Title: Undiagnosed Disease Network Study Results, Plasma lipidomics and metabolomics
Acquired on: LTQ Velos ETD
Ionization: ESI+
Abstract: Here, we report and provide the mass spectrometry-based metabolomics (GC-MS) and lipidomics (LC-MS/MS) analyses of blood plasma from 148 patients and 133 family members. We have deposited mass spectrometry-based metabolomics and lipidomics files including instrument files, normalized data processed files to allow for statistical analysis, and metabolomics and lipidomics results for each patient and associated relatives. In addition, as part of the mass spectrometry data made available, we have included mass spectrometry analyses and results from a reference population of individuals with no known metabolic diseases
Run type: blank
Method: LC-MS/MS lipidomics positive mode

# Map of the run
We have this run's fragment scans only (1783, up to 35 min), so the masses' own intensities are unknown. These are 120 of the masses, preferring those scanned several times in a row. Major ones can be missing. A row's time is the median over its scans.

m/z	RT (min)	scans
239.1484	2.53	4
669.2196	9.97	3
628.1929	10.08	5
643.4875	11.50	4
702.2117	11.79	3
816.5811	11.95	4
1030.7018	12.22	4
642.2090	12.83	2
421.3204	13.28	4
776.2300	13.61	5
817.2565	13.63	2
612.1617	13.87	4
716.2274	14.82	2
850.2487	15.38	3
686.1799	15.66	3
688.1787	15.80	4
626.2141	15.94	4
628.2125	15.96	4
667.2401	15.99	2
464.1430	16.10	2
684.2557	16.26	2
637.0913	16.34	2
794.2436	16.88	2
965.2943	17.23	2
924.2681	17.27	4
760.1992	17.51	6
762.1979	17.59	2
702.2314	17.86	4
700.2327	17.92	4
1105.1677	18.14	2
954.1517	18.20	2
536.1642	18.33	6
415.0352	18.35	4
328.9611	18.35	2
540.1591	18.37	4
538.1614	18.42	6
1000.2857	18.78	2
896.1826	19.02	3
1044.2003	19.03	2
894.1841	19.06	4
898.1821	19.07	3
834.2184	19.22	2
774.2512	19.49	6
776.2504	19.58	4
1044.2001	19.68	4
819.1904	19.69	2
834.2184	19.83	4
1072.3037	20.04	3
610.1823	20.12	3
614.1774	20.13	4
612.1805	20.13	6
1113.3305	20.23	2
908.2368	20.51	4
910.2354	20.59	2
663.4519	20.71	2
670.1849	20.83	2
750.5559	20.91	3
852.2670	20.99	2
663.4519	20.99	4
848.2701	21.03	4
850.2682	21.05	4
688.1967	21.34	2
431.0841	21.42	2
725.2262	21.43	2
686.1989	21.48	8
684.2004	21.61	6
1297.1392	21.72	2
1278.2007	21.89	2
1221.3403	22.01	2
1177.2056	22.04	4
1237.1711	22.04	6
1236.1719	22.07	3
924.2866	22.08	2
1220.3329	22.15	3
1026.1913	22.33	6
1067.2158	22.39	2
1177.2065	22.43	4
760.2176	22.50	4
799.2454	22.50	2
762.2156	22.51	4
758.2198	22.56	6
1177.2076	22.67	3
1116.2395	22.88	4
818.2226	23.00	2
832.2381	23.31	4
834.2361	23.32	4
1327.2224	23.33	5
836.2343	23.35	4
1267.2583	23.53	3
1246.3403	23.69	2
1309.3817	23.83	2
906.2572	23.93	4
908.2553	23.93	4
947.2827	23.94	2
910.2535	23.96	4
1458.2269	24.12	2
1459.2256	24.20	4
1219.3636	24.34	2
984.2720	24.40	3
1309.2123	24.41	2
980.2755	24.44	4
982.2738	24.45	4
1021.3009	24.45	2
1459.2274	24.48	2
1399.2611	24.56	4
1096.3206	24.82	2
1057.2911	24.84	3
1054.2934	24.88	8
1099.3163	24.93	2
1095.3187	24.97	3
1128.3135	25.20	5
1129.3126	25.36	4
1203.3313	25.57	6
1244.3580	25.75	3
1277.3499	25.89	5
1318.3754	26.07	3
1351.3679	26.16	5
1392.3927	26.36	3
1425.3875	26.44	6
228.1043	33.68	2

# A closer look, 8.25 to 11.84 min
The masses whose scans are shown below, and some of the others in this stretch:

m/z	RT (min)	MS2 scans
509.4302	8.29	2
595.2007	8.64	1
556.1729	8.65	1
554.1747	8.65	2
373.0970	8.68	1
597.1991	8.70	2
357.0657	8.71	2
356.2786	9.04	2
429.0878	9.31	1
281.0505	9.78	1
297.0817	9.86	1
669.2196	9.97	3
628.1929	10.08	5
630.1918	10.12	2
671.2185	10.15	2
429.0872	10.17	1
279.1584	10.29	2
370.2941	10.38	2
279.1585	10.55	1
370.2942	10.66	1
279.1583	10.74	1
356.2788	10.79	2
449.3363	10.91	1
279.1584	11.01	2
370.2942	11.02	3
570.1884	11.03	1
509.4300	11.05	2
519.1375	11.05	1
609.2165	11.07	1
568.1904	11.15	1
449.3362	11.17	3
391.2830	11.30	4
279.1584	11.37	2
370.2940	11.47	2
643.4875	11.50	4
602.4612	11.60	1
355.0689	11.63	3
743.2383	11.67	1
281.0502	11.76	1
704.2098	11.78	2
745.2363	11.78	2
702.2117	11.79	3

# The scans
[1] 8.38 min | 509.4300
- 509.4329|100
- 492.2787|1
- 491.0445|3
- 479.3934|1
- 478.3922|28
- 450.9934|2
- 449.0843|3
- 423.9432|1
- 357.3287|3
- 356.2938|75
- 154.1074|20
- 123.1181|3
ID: Ranked ion formulas (unconfirmed): C30H57N2O4+, score 0.32.

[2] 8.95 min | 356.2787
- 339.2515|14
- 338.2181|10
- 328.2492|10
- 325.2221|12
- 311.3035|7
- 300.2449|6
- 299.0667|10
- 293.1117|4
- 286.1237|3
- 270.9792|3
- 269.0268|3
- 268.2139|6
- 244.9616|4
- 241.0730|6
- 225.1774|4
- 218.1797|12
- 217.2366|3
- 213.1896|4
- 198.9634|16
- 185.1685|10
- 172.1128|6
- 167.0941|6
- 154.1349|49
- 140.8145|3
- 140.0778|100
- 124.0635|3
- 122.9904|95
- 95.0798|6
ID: Ion formula probably C20H38NO4+. A better scan would help confirm this. Some main peaks are unassigned, so the spectrum may be mixed.

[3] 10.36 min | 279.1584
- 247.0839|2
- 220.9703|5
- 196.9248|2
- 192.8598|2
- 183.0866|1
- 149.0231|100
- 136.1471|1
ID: Ion C16H23O4+, likely [M+H]+ of C16H22O4; structure open. (p = 0.96). Class: Benzene and substituted derivatives.
Annotated peaks:
149.0231: C8H5O3+ loss of C8H18O

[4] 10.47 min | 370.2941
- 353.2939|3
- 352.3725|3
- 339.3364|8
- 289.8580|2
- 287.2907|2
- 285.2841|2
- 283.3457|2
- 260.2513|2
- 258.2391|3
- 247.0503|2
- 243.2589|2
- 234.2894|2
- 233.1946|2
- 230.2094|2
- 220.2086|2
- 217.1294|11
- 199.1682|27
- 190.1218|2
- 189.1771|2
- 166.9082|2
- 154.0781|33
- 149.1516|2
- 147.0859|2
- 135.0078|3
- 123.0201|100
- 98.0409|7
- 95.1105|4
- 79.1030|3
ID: Ion formula probably C21H40NO4+. A better scan would help confirm this.

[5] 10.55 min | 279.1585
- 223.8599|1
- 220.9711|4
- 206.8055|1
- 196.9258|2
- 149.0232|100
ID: Ion C16H23O4+, likely [M+H]+ of C16H22O4; structure open. (p = 0.79). Class: Benzene and substituted derivatives.
Possible structures for C16H22O4 [M+H]+ (probability):
Dibutyl phthalate, CCCCOC(=O)c1ccccc1C(=O)OCCCC: 26%
Diisobutyl phthalate, CC(C)COC(=O)c1ccccc1C(=O)OCC(C)C: 7%
Octyl hydrogen phthalate, CCCCCCCCOC(=O)c1ccccc1C(=O)O: 7%
none of these: 60%
Annotated peaks:
149.0232: C8H5O3+ loss of C8H18O

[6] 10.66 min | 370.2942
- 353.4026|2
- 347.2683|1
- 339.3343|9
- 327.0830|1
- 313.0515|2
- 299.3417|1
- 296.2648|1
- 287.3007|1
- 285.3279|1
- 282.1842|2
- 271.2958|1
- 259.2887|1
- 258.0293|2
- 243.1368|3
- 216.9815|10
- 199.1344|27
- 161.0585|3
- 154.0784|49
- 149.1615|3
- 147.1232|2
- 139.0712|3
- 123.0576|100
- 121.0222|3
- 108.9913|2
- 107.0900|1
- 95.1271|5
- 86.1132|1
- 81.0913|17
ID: Ion formula probably C21H40NO4+.

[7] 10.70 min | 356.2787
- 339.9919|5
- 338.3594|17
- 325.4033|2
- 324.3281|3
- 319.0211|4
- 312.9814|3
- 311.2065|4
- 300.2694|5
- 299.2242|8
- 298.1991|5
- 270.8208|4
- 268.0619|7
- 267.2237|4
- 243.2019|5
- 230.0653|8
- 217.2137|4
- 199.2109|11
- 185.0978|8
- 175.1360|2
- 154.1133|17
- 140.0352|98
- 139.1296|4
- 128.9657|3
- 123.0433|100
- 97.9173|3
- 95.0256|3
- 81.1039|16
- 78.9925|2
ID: Ion formula probably C20H38NO4+. (p = 0.81).
Annotated peaks:
298.1991: C16H28NO4+ loss of C4H10
140.0352: C6H6NO3+
123.0433: C7H7O2+

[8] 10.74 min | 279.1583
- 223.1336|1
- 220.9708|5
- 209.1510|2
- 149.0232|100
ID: Ion C16H23O4+, likely [M+H]+ of C16H22O4; structure open. (p = 0.79).
Possible structures for C16H22O4 [M+H]+ (probability):
Dibutyl phthalate, CCCCOC(=O)c1ccccc1C(=O)OCCCC: 26%
Diisobutyl phthalate, CC(C)COC(=O)c1ccccc1C(=O)OCC(C)C: 6%
Octyl hydrogen phthalate, CCCCCCCCOC(=O)c1ccccc1C(=O)O: 6%
none of these: 62%
Annotated peaks:
149.0232: C8H5O3+ loss of C8H18O

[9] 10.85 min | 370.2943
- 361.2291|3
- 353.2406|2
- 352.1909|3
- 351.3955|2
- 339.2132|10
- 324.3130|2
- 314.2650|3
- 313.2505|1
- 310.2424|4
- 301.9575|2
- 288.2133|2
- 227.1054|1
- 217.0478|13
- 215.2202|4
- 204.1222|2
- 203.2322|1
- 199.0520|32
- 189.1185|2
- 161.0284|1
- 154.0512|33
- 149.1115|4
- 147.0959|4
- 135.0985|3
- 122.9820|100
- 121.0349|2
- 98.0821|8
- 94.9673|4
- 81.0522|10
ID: Ion formula probably C21H40NO4+. A better scan would help confirm this. Some main peaks are unassigned, so the spectrum may be mixed.

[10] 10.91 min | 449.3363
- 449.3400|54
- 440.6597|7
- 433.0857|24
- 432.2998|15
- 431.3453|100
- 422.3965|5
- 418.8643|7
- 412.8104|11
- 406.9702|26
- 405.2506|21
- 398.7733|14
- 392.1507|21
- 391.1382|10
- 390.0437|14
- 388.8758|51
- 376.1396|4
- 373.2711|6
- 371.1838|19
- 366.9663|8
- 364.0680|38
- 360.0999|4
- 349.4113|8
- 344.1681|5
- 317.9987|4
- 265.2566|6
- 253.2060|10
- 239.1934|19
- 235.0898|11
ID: Ion formula probably C26H45N2O4+. A better scan would help confirm this. Some main peaks are unassigned, so the spectrum may be mixed.

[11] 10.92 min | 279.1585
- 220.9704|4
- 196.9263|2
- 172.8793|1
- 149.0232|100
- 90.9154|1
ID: Ion C16H23O4+, likely [M+H]+ of C16H22O4; structure open. (p = 0.78).
Possible structures for C16H22O4 [M+H]+ (probability):
Diisobutyl phthalate, CC(C)COC(=O)c1ccccc1C(=O)OCC(C)C: 26%
Octyl hydrogen phthalate, CCCCCCCCOC(=O)c1ccccc1C(=O)O: 7%
Dibutyl phthalate, CCCCOC(=O)c1ccccc1C(=O)OCCCC: 7%
none of these: 60%
Annotated peaks:
149.0232: C8H5O3+ loss of C8H18O

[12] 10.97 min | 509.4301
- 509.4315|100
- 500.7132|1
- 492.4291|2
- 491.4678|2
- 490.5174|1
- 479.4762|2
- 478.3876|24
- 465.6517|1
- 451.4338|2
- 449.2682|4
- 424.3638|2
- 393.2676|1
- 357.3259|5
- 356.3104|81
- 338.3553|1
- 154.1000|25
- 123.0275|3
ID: Ion formula probably C30H57N2O4+. A better scan would help confirm this.

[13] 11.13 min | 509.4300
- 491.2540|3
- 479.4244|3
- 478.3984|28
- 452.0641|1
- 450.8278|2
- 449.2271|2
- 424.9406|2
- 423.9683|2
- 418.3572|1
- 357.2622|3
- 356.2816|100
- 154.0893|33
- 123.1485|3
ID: Ion formula probably C30H57N2O4+. A better scan would help confirm this. (p = 0.64).
Possible structures for C30H56N2O4 [M+H]+ (probability):
Bis(1,2,2,6,6-pentamethyl-4-piperidyl) sebacate, CN1C(C)(C)CC(OC(=O)CCCCCCCCC(=O)OC2CC(C)(C)N(C)C(C)(C)C2)CC1(C)C: 24%
CN1CCC(OC(=O)C(CCCCCCCC(=O)O)C2CCN(C)C(C)(C)C2(C)C)C(C)(C)C1(C)C: 3%
bis(1,2,2,5,5-pentamethylpiperidin-4-yl) decanedioate, CN1CC(C)(C)C(OC(=O)CCCCCCCCC(=O)OC2CC(C)(C)N(C)CC2(C)C)CC1(C)C: 3%
none of these: 70%
Annotated peaks:
356.2816: C20H38NO4+ loss of C10H19N

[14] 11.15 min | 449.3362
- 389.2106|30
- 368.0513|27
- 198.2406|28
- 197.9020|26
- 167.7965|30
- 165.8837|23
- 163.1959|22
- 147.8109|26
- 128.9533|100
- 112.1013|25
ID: Ion formula probably C26H45N2O4+. A better scan would help confirm this. Some main peaks are unassigned, so the spectrum may be mixed.

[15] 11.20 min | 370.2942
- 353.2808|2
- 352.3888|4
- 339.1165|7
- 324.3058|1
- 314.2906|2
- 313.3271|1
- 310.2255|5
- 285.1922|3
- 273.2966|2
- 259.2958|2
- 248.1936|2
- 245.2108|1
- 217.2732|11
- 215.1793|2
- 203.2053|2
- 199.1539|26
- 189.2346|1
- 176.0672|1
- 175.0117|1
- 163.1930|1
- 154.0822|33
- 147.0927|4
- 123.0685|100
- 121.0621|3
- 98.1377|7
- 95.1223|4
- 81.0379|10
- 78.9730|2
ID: Ion formula probably C21H40NO4+. A better scan would help confirm this. (p = 0.73).
Annotated peaks:
123.0685: C7H9NO+•

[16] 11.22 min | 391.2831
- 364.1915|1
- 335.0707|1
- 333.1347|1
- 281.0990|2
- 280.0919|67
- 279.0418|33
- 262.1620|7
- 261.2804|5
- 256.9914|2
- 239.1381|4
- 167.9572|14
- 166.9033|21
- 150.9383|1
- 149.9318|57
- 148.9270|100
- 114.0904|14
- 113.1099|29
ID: Ion formula probably C24H39O4+. A better scan would help confirm this. Some main peaks are unassigned, so the spectrum may be mixed.

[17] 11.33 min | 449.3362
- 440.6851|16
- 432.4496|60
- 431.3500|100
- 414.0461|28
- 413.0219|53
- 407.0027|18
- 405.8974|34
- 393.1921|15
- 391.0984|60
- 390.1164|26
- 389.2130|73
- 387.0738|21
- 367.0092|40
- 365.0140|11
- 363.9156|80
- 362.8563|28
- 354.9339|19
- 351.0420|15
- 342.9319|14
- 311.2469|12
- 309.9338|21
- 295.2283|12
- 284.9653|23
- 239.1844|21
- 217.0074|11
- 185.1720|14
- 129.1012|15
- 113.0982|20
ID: Ion formula probably C26H45N2O4+. A better scan would help confirm this. Some main peaks are unassigned, so the spectrum may be mixed.

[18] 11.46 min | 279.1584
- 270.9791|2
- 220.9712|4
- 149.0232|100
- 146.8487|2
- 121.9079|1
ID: Ion C16H23O4+, likely [M+H]+ of C16H22O4; structure open. (p = 0.78). Class: Benzene and substituted derivatives.
Possible structures for C16H22O4 [M+H]+ (probability):
Dibutyl phthalate, CCCCOC(=O)c1ccccc1C(=O)OCCCC: 26%
Diisobutyl phthalate, CC(C)COC(=O)c1ccccc1C(=O)OCC(C)C: 7%
Octyl hydrogen phthalate, CCCCCCCCOC(=O)c1ccccc1C(=O)O: 7%
none of these: 60%
Annotated peaks:
149.0232: C8H5O3+ loss of C8H18O

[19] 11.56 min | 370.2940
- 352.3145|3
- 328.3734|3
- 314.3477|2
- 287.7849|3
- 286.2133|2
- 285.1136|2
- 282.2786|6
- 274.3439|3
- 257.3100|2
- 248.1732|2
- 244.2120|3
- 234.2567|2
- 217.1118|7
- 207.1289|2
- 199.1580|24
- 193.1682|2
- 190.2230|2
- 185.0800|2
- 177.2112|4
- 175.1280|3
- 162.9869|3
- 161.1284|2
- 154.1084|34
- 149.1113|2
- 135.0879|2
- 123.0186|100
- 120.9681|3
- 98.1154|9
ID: Ion formula probably C21H40NO4+. A better scan would help confirm this. Some main peaks are unassigned, so the spectrum may be mixed.

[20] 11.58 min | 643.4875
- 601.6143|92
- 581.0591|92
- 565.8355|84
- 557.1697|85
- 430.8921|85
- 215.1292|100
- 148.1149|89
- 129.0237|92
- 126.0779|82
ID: Composition C35H67N2O8+; not identified further. This ion alone may not settle the call.

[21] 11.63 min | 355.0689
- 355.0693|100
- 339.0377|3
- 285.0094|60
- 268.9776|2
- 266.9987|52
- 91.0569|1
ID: Likely siloxane background ion. (p = 0.95)

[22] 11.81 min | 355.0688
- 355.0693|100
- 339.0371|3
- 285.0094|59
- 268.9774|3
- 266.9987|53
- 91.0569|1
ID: Likely siloxane background ion. (p = 0.95)

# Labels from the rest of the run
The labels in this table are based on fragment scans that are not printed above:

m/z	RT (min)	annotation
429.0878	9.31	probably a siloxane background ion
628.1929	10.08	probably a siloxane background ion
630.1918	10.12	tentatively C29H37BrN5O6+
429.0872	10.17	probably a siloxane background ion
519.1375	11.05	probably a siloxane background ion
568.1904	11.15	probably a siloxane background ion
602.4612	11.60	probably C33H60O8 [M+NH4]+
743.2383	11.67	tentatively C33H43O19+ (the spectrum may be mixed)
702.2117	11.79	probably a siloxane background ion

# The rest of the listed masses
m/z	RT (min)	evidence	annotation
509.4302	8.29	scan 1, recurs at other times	unknown (perhaps background, or a peak's tail)
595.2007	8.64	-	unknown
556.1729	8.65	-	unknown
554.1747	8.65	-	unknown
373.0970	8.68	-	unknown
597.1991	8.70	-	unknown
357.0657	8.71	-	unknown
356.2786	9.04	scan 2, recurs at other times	tentatively C20H38NO4+ (the spectrum may be mixed) (perhaps background, or a peak's tail)
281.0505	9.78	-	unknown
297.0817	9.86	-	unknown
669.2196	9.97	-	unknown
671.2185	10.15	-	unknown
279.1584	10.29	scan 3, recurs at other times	probably C16H22O4 [M+H]+ (perhaps background, or a peak's tail)
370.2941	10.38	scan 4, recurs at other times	tentatively C21H40NO4+ (perhaps background, or a peak's tail)
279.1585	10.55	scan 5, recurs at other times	probably C16H22O4 [M+H]+ (perhaps background, or a peak's tail)
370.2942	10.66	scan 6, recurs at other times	tentatively C21H40NO4+ (perhaps background, or a peak's tail)
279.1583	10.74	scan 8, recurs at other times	probably C16H22O4 [M+H]+ (perhaps background, or a peak's tail)
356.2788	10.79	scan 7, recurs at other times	tentatively C20H38NO4+ (perhaps background, or a peak's tail)
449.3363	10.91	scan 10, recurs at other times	tentatively C26H45N2O4+ (the spectrum may be mixed) (perhaps background, or a peak's tail)
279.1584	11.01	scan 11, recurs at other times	probably C16H22O4 [M+H]+ (perhaps background, or a peak's tail)
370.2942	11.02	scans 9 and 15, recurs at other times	tentatively C21H40NO4+ (the spectrum may be mixed) (perhaps background, or a peak's tail)
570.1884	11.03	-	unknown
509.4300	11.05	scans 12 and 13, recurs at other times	tentatively C30H57N2O4+ (perhaps background, or a peak's tail)
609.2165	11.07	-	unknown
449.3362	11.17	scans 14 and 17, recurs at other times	tentatively C26H45N2O4+ (the spectrum may be mixed) (perhaps background, or a peak's tail)
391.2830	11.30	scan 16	tentatively C24H39O4+ (the spectrum may be mixed)
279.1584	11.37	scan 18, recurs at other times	probably C16H22O4 [M+H]+ (perhaps background, or a peak's tail)
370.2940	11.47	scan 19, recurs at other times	tentatively C21H40NO4+ (the spectrum may be mixed) (perhaps background, or a peak's tail)
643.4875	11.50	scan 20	probably C35H67N2O8+
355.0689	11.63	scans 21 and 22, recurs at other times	probably a siloxane background ion (perhaps background, or a peak's tail)
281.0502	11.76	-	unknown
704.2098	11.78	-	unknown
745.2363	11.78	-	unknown